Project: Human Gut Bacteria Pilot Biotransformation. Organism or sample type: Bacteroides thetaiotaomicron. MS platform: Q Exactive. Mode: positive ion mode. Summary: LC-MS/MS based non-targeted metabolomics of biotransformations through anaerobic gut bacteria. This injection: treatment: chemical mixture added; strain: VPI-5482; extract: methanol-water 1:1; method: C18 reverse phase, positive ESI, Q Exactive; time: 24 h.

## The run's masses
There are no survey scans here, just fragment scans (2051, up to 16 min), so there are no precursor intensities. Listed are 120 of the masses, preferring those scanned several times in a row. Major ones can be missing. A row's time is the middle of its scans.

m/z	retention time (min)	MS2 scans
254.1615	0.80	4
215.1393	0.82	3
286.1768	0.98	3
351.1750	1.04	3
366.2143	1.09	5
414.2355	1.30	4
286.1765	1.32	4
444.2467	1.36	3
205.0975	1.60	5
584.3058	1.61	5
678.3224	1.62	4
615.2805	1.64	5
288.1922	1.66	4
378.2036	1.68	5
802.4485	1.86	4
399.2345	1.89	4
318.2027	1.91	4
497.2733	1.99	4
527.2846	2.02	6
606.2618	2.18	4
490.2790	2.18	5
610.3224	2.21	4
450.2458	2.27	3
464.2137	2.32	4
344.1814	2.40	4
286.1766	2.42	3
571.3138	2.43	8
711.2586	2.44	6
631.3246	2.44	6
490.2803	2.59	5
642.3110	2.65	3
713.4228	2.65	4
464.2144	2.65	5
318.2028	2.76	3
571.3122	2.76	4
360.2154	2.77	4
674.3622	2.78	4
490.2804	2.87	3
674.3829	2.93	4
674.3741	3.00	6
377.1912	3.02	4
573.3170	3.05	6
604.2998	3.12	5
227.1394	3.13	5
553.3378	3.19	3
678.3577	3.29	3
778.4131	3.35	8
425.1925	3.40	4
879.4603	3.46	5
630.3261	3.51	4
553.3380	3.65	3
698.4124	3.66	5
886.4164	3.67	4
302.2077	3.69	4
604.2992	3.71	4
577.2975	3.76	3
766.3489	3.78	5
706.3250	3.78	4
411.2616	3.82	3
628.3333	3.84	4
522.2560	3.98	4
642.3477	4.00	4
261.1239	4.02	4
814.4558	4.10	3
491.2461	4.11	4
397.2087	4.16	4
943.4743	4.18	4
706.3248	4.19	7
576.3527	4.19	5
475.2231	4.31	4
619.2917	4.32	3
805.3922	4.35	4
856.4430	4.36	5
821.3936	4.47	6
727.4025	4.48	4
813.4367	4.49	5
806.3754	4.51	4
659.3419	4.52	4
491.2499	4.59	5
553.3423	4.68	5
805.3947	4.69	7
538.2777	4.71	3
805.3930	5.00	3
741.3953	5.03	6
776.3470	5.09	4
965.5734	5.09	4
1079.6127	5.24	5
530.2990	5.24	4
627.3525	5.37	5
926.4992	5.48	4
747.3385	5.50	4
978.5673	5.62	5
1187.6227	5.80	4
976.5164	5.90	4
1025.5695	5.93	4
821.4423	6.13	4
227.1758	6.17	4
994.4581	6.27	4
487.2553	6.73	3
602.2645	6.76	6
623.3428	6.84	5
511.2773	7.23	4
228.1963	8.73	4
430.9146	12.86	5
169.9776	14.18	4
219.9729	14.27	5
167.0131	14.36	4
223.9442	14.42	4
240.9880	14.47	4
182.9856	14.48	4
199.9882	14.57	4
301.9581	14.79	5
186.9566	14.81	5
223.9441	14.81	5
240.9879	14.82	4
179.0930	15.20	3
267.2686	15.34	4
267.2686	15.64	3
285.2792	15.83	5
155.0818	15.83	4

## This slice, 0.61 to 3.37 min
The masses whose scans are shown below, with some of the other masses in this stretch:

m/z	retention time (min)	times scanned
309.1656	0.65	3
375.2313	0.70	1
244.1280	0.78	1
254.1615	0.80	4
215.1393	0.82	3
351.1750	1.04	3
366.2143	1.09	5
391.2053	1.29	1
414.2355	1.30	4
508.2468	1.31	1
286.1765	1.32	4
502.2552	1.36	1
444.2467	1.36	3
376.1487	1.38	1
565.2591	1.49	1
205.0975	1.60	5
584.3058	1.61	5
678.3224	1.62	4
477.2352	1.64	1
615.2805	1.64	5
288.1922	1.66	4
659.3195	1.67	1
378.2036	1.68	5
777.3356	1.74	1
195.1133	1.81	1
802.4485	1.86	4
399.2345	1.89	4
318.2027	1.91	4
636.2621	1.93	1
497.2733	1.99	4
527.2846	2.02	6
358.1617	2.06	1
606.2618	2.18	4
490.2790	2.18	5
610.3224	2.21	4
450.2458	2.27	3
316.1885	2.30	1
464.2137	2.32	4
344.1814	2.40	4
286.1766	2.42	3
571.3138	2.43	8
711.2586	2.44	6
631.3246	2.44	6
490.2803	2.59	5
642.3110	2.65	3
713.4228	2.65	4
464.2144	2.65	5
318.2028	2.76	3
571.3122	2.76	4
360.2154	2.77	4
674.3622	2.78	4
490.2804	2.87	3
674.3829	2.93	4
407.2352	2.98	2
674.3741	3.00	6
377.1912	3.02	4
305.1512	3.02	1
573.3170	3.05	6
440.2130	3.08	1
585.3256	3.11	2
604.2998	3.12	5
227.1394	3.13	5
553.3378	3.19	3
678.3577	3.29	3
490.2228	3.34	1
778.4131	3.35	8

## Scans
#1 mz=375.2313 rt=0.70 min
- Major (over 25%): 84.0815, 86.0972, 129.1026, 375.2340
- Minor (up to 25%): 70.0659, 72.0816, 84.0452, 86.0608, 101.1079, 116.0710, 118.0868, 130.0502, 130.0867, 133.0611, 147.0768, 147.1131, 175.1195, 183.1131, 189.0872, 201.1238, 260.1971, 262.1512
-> Formula candidates: C18H35N2O4S+, score 0.86. If right, neutral C18H34N2O4S, [M+H]+. If C18H35N2O4S+: peaks explained: 201.1238 C9H17N2O3+, 189.0872 C7H13N2O4+, 147.1131 C6H15N2O2+, 147.0768 C5H11N2O3+, 133.0611 C4H9N2O3+, 130.0867 C6H12NO2+, 129.1026 C6H13N2O+, 118.0868 C5H12NO2+, 116.0710 C5H10NO2+, 86.0972 C5H12N+, 84.0815 C5H10N+, 84.0452 C4H6NO+, 72.0816 C4H10N+, 70.0659 C4H8N+.

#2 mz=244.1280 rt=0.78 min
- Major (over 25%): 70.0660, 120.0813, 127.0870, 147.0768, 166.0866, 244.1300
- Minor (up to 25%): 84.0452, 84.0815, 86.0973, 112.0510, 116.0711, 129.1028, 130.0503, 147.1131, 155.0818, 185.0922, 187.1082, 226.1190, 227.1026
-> Precursor loses NH3 to 227.1026. Fragments with one fitting formula: 155.0818 C7H11N2O2+, 147.0768 C5H11N2O3+, 130.0503 C5H8NO3+, 129.1028 C6H13N2O+, 127.0870 C6H11N2O+, 116.0711 C5H10NO2+, 84.0815 C5H10N+, 84.0452 C4H6NO+, 70.0660 C4H8N+. Often a marker: 84.0815 (lysine or pipecolate immonium), 70.0660 (proline immonium); isomers are possible.

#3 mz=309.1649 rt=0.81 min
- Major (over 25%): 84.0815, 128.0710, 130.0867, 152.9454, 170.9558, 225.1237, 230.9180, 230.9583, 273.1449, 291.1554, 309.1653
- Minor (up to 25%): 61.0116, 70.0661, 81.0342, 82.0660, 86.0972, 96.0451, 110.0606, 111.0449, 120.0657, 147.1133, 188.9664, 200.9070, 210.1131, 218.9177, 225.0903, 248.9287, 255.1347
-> Ion formula probably C12H25N2O7+. (p = 0.60).
Peak assignments: m/z 309.1653 precursor | m/z 291.1554 C12H23N2O6+ | m/z 273.1449 C12H21N2O5+ | m/z 255.1347 C12H19N2O4+ | m/z 225.1237 C11H17N2O3+ | m/z 210.1131 C11H16NO3+ | m/z 147.1133 C6H15N2O2+ | m/z 130.0867 C6H12NO2+ | m/z 128.0710 C6H10NO2+ | m/z 120.0657 C4H10NO3+ | m/z 111.0449 C6H7O2+ | m/z 110.0606 C6H8NO+ | m/z 96.0451 C5H6NO+ | m/z 86.0972 C5H12N+ | m/z 84.0815 C5H10N+ | m/z 82.0660 C5H8N+ | m/z 81.0342 C5H5O+ | m/z 70.0661 C4H8N+

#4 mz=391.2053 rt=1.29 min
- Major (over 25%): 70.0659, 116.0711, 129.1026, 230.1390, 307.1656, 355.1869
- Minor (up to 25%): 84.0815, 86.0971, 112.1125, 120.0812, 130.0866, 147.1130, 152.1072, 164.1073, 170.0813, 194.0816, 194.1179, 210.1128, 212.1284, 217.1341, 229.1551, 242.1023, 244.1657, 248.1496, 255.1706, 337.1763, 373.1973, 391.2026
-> Fragments with one fitting formula: 164.1073 C10H14NO+, 152.1072 C9H14NO+, 147.1130 C6H15N2O2+, 130.0866 C6H12NO2+, 129.1026 C6H13N2O+, 120.0812 C8H10N+, 116.0711 C5H10NO2+, 86.0971 C5H12N+, 84.0815 C5H10N+, 70.0659 C4H8N+. Often a marker: 120.0812 (phenylalanine immonium), 86.0971 (leucine or isoleucine immonium), 70.0659 (proline immonium); isomers are possible.

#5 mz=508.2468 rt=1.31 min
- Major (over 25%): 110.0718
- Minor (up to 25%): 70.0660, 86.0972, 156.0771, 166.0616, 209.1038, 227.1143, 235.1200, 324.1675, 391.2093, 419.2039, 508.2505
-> Fragments with one fitting formula: 110.0718 C5H8N3+, 86.0972 C5H12N+, 70.0660 C4H8N+. Often a marker: 110.0718 (histidine immonium), 86.0972 (leucine or isoleucine immonium); isomers are possible.

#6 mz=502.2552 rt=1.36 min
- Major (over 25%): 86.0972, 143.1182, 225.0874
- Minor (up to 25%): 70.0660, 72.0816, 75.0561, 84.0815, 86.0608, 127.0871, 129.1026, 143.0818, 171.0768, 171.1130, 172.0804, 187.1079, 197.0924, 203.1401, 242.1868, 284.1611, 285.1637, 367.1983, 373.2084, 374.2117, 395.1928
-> Fragments with one fitting formula: 171.0768 C7H11N2O3+, 143.1182 C7H15N2O+, 143.0818 C6H11N2O2+, 129.1026 C6H13N2O+, 86.0972 C5H12N+, 86.0608 C4H8NO+, 84.0815 C5H10N+, 75.0561 C2H7N2O+, 70.0660 C4H8N+. Often a marker: 86.0972 (leucine or isoleucine immonium), 70.0660 (proline immonium); isomers are possible.

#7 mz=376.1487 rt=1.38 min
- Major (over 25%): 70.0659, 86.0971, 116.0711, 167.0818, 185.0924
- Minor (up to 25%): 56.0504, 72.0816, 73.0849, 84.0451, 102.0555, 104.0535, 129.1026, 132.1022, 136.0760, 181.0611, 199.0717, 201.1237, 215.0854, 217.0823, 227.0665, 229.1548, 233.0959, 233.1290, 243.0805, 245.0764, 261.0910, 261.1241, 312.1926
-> Fragments with one fitting formula: 167.0818 C8H11N2O2+, 132.1022 C6H14NO2+, 116.0711 C5H10NO2+, 102.0555 C4H8NO2+, 86.0971 C5H12N+, 84.0451 C4H6NO+, 72.0816 C4H10N+, 70.0659 C4H8N+. Often a marker: 86.0971 (leucine or isoleucine immonium), 70.0659 (proline immonium); isomers are possible.

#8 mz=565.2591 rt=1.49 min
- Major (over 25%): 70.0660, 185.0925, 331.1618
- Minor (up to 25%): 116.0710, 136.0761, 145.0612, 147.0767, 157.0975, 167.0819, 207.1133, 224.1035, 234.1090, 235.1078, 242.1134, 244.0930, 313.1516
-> Fragments with one fitting formula: 157.0975 C7H13N2O2+, 145.0612 C5H9N2O3+, 136.0761 C8H10NO+, 70.0660 C4H8N+. Often a marker: 136.0761 (tyrosine immonium), 70.0660 (proline immonium); isomers are possible.

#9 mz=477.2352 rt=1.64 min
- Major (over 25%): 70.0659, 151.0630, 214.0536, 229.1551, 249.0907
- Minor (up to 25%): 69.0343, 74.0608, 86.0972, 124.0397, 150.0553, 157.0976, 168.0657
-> Formula candidates: C23H33N4O7+, score 0.11. Fragments with one fitting formula: 157.0976 C7H13N2O2+, 124.0397 C6H6NO2+, 74.0608 C3H8NO+, 70.0659 C4H8N+, 69.0343 C4H5O+. Often a marker: 70.0659 (proline immonium); isomers are possible.

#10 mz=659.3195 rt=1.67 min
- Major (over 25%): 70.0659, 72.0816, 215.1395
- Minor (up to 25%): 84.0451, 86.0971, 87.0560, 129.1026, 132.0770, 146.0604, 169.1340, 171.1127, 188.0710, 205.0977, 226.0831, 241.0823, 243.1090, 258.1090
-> Fragments with one fitting formula: 169.1340 C9H17N2O+, 129.1026 C6H13N2O+, 87.0560 C3H7N2O+, 86.0971 C5H12N+, 84.0451 C4H6NO+, 72.0816 C4H10N+, 70.0659 C4H8N+. Often a marker: 70.0659 (proline immonium); isomers are possible.

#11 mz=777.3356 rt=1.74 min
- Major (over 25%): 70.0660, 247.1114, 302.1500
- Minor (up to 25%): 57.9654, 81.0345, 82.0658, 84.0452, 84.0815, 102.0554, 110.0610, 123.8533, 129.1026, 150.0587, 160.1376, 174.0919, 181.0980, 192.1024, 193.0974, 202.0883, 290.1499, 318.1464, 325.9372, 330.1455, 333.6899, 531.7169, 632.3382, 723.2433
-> Fragments with one fitting formula: 129.1026 C6H13N2O+, 110.0610 C6H8NO+, 102.0554 C4H8NO2+, 84.0815 C5H10N+, 84.0452 C4H6NO+, 82.0658 C5H8N+, 70.0660 C4H8N+. Often a marker: 70.0660 (proline immonium); isomers are possible.

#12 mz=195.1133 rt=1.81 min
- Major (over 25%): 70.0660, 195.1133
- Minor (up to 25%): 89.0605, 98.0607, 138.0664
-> Tentatively O=C1C2CCCN2C(=O)C2CCCN12 or a related isomer (C10H14N2O2, [M+H]+). (p = 0.60). Class: Carboxylic acids and derivatives.
Peak assignments: m/z 195.1133 precursor | m/z 98.0607 C5H8NO+ | m/z 70.0660 C4H8N+

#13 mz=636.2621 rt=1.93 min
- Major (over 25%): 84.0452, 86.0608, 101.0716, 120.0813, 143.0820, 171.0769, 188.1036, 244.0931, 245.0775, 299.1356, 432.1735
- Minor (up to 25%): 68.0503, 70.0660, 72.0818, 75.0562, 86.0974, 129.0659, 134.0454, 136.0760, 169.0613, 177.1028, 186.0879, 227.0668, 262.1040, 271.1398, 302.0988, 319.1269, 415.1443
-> Ion C27H38N7O11+, likely [M+H]+ of C27H37N7O11; structure open. (p = 0.80).
Peak assignments: m/z 432.1735 C16H26N5O9+ | m/z 415.1443 C11H23N6O11+ | m/z 302.0988 C11H16N3O7+ | m/z 262.1040 C9H16N3O6+ | m/z 245.0775 C9H13N2O6+ | m/z 244.0931 C9H14N3O5+ | m/z 227.0668 C9H11N2O5+ | m/z 188.1036 C7H14N3O3+ | m/z 186.0879 C7H12N3O3+ | m/z 177.1028 C10H13N2O+ | m/z 171.0769 C7H11N2O3+ | m/z 169.0613 C7H9N2O3+ | m/z 143.0820 C6H11N2O2+ | m/z 136.0760 C8H10NO+ | m/z 134.0454 C4H8NO4+ | m/z 129.0659 C5H9N2O2+ | m/z 120.0813 C8H10N+ | m/z 101.0716 C4H9N2O+ | m/z 86.0974 C5H12N+ | m/z 86.0608 C4H8NO+ | m/z 84.0452 C4H6NO+ | m/z 75.0562 C2H7N2O+ | m/z 72.0818 C4H10N+ | m/z 70.0660 C4H8N+ | m/z 68.0503 C4H6N+
Candidates for C27H37N7O11 [M+H]+, with the chance of each: NCC(=O)NC(Cc1ccccc1)C(=O)N1CC(O)CC1C(=O)NCC(=O)NC(CCC(N)=O)C(=O)NC(CC(=O)O)C(=O)O (in silico) (0.15) | none of these (0.85)

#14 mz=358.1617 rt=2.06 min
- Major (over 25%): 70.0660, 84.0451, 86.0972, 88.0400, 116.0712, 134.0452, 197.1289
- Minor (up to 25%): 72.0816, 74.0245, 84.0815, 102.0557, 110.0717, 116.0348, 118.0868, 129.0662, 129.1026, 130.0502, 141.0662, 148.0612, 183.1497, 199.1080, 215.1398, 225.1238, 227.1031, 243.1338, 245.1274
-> Ion C15H24N3O7+, likely [M+H]+ of C15H23N3O7; structure open. (p = 0.79).
Peak assignments: m/z 243.1338 C11H19N2O4+ | m/z 227.1031 C10H15N2O4+ | m/z 225.1238 C11H17N2O3+ | m/z 215.1398 C10H19N2O3+ | m/z 199.1080 C9H15N2O3+ | m/z 197.1289 C10H17N2O2+ | m/z 183.1497 C10H19N2O+ | m/z 148.0612 C5H10NO4+ | m/z 141.0662 C6H9N2O2+ | m/z 134.0452 C4H8NO4+ | m/z 129.1026 C6H13N2O+ | m/z 129.0662 C5H9N2O2+ | m/z 118.0868 C5H12NO2+ | m/z 116.0712 C5H10NO2+ | m/z 116.0348 C4H6NO3+ | m/z 102.0557 C4H8NO2+ | m/z 88.0400 C3H6NO2+ | m/z 86.0972 C5H12N+ | m/z 84.0815 C5H10N+ | m/z 84.0451 C4H6NO+ | m/z 74.0245 C2H4NO2+ | m/z 72.0816 C4H10N+ | m/z 70.0660 C4H8N+

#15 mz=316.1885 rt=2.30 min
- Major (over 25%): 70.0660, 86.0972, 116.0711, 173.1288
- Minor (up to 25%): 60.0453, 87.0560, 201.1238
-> Ion C14H26N3O5+, likely [M+H]+ of C14H25N3O5; structure open. (p = 0.99). Class: Carboxylic acids and derivatives.
Peak assignments: m/z 201.1238 C9H17N2O3+ | m/z 173.1288 C8H17N2O2+ | m/z 116.0711 C5H10NO2+ | m/z 87.0560 C3H7N2O+ | m/z 86.0972 C5H12N+ | m/z 70.0660 C4H8N+
Candidates for C14H25N3O5 [M+H]+, with the chance of each: Ser-Ile-Pro, CCC(C)C(NC(=O)C(N)CO)C(=O)N1CCCC1C(=O)O (0.22) | Ser-Leu-Pro, CC(C)CC(NC(=O)C(N)CO)C(=O)N1CCCC1C(=O)O (0.17) | none of these (0.61)

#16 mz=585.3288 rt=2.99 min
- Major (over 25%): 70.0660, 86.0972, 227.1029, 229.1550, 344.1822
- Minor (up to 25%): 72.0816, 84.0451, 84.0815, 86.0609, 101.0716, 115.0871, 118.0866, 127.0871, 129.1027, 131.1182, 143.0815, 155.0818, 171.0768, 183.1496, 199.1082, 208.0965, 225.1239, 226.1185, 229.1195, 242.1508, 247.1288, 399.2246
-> Ion formula probably C26H45N6O9+. (p = 0.74).
Peak assignments: m/z 399.2246 C18H31N4O6+ | m/z 344.1822 C15H26N3O6+ | m/z 242.1508 C11H20N3O3+ | m/z 229.1550 C11H21N2O3+ | m/z 227.1029 C10H15N2O4+ | m/z 226.1185 C10H16N3O3+ | m/z 225.1239 C11H17N2O3+ | m/z 199.1082 C9H15N2O3+ | m/z 183.1496 C10H19N2O+ | m/z 171.0768 C7H11N2O3+ | m/z 155.0818 C7H11N2O2+ | m/z 143.0815 C6H11N2O2+ | m/z 131.1182 C6H15N2O+ | m/z 129.1027 C6H13N2O+ | m/z 127.0871 C6H11N2O+ | m/z 115.0871 C5H11N2O+ | m/z 86.0972 C5H12N+ | m/z 86.0609 C4H8NO+ | m/z 84.0815 C5H10N+ | m/z 84.0451 C4H6NO+ | m/z 72.0816 C4H10N+ | m/z 70.0660 C4H8N+

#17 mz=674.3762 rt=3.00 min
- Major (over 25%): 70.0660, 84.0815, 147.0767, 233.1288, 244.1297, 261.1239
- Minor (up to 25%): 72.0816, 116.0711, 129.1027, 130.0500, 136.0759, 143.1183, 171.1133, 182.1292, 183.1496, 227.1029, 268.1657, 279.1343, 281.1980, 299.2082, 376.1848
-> Fragments with one fitting formula: 147.0767 C5H11N2O3+, 143.1183 C7H15N2O+, 136.0759 C8H10NO+, 130.0500 C5H8NO3+, 129.1027 C6H13N2O+, 116.0711 C5H10NO2+, 84.0815 C5H10N+, 72.0816 C4H10N+, 70.0660 C4H8N+. Often a marker: 84.0815 (lysine or pipecolate immonium), 70.0660 (proline immonium); isomers are possible.

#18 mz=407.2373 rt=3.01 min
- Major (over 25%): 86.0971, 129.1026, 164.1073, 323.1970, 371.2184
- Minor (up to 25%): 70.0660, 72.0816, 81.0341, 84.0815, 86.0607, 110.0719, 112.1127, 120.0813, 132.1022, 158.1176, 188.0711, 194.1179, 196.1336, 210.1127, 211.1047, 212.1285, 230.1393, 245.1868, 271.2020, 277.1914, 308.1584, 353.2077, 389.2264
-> Fragments with one fitting formula: 164.1073 C10H14NO+, 129.1026 C6H13N2O+, 120.0813 C8H10N+, 112.1127 C7H14N+, 86.0971 C5H12N+, 84.0815 C5H10N+, 70.0660 C4H8N+. Often a marker: 86.0971 (leucine or isoleucine immonium), 70.0660 (proline immonium); isomers are possible.

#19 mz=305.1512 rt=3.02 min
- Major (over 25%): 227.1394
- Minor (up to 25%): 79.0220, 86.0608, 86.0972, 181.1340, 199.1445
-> Formula candidates: C16H21N2O4+, score 0.19. Fragments with one fitting formula: 86.0972 C5H12N+, 86.0608 C4H8NO+.

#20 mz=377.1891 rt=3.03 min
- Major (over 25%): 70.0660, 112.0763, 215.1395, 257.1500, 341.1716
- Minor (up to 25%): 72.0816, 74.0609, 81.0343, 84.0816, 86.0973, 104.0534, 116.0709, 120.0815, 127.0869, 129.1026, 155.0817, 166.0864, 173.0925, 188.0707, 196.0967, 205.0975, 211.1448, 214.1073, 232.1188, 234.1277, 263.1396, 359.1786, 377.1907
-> Formula candidates: C20H26FN2O4+, score 0.16. Fragments with one fitting formula: 173.0925 C7H13N2O3+, 129.1026 C6H13N2O+, 127.0869 C6H11N2O+, 120.0815 C8H10N+, 116.0709 C5H10NO2+, 112.0763 C6H10NO+, 86.0973 C5H12N+, 84.0816 C5H10N+, 72.0816 C4H10N+, 70.0660 C4H8N+. Often a marker: 84.0816 (lysine or pipecolate immonium), 70.0660 (proline immonium); isomers are possible.

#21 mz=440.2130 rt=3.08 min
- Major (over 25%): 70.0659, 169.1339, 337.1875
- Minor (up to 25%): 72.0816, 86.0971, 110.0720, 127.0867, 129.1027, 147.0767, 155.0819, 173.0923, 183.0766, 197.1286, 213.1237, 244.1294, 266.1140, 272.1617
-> Fragments with one fitting formula: 169.1339 C9H17N2O+, 127.0867 C6H11N2O+, 86.0971 C5H12N+, 70.0659 C4H8N+. Often a marker: 70.0659 (proline immonium); isomers are possible.

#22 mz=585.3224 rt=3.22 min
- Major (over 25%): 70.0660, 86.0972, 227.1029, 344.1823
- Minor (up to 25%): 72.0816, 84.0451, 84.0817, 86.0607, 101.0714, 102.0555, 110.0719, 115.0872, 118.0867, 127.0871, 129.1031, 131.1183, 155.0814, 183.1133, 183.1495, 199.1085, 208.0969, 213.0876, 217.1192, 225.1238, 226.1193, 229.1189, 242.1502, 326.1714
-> Ion formula probably C26H45N6O9+. This scan alone may not settle the call. (p = 0.68).
Peak assignments: m/z 344.1823 C15H26N3O6+ | m/z 242.1502 C11H20N3O3+ | m/z 229.1189 C10H17N2O4+ | m/z 227.1029 C10H15N2O4+ | m/z 226.1193 C10H16N3O3+ | m/z 225.1238 C11H17N2O3+ | m/z 199.1085 C9H15N2O3+ | m/z 183.1495 C10H19N2O+ | m/z 155.0814 C7H11N2O2+ | m/z 131.1183 C6H15N2O+ | m/z 129.1031 C6H13N2O+ | m/z 118.0867 C5H12NO2+ | m/z 115.0872 C5H11N2O+ | m/z 101.0714 C4H9N2O+ | m/z 86.0972 C5H12N+ | m/z 86.0607 C4H8NO+ | m/z 84.0817 C5H10N+ | m/z 84.0451 C4H6NO+ | m/z 72.0816 C4H10N+ | m/z 70.0660 C4H8N+

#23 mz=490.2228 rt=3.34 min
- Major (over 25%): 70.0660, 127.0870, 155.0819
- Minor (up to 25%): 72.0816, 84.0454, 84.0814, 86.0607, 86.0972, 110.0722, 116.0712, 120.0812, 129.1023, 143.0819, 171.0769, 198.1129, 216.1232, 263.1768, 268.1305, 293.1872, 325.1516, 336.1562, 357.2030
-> Formula candidates: C21H36N3O8S+, score 0.27. Fragments with one fitting formula: 171.0769 C7H11N2O3+, 155.0819 C7H11N2O2+, 143.0819 C6H11N2O2+, 127.0870 C6H11N2O+, 120.0812 C8H10N+, 116.0712 C5H10NO2+, 86.0972 C5H12N+, 86.0607 C4H8NO+, 84.0814 C5H10N+, 72.0816 C4H10N+, 70.0660 C4H8N+. Often a marker: 86.0972 (leucine or isoleucine immonium), 70.0660 (proline immonium); isomers are possible.

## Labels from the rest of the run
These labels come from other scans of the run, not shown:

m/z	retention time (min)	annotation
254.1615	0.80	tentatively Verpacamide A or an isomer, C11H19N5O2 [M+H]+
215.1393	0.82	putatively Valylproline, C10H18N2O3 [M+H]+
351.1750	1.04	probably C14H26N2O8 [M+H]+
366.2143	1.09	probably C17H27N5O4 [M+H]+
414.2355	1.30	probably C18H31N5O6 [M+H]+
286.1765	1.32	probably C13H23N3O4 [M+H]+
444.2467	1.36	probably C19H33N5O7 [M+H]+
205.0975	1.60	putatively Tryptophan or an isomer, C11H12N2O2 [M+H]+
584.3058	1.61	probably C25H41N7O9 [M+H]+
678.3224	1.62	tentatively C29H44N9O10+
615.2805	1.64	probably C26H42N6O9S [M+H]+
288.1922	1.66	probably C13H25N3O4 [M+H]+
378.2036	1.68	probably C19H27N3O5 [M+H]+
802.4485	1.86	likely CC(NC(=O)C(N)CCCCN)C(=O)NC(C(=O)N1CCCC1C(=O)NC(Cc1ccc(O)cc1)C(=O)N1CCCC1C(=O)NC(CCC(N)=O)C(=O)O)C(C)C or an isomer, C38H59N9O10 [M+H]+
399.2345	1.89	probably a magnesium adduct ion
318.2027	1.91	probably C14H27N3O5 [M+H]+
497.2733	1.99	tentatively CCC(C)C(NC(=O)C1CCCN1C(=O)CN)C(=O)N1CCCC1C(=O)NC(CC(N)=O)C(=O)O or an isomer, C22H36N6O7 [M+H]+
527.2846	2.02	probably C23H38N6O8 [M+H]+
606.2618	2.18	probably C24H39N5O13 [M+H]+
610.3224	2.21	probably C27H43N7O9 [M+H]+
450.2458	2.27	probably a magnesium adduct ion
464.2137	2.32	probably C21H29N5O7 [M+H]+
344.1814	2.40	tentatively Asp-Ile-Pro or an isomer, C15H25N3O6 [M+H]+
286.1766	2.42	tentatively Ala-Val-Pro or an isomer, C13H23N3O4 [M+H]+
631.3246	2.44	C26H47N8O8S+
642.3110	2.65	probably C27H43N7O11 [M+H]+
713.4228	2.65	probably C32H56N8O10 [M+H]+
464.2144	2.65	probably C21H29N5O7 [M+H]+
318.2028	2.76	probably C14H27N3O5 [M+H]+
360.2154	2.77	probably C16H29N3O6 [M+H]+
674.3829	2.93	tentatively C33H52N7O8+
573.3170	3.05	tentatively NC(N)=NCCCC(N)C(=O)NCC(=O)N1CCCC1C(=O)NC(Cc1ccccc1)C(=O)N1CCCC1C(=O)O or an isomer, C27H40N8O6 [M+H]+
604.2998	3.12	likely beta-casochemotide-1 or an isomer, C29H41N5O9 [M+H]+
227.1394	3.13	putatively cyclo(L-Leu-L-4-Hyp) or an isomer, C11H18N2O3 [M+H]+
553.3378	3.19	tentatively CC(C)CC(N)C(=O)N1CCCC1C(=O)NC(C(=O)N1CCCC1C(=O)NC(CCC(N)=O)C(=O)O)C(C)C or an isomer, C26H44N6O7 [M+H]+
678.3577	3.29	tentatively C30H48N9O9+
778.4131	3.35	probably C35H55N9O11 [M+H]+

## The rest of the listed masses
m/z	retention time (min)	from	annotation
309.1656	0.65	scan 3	tentatively C12H25N2O7+
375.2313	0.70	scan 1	unassigned
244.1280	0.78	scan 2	unassigned
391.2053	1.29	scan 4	unassigned
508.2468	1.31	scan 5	unassigned
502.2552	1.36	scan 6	unassigned
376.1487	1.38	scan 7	unassigned
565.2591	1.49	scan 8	unassigned
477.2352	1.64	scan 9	unassigned
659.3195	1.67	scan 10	unassigned
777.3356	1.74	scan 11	unassigned
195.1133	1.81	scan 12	tentatively O=C1C2CCCN2C(=O)C2CCCN12 or an isomer, C10H14N2O2 [M+H]+
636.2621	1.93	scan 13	probably C27H37N7O11 [M+H]+
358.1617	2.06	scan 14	probably C15H23N3O7 [M+H]+
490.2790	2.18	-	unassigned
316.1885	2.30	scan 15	probably C14H25N3O5 [M+H]+
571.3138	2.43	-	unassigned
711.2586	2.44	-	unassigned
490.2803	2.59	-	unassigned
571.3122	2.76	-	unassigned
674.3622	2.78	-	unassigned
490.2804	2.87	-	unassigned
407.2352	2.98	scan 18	unassigned
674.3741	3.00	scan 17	unassigned
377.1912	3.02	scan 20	unassigned
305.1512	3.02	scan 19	unassigned
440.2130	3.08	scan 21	unassigned
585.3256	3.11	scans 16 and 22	tentatively C26H45N6O9+
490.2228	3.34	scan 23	unassigned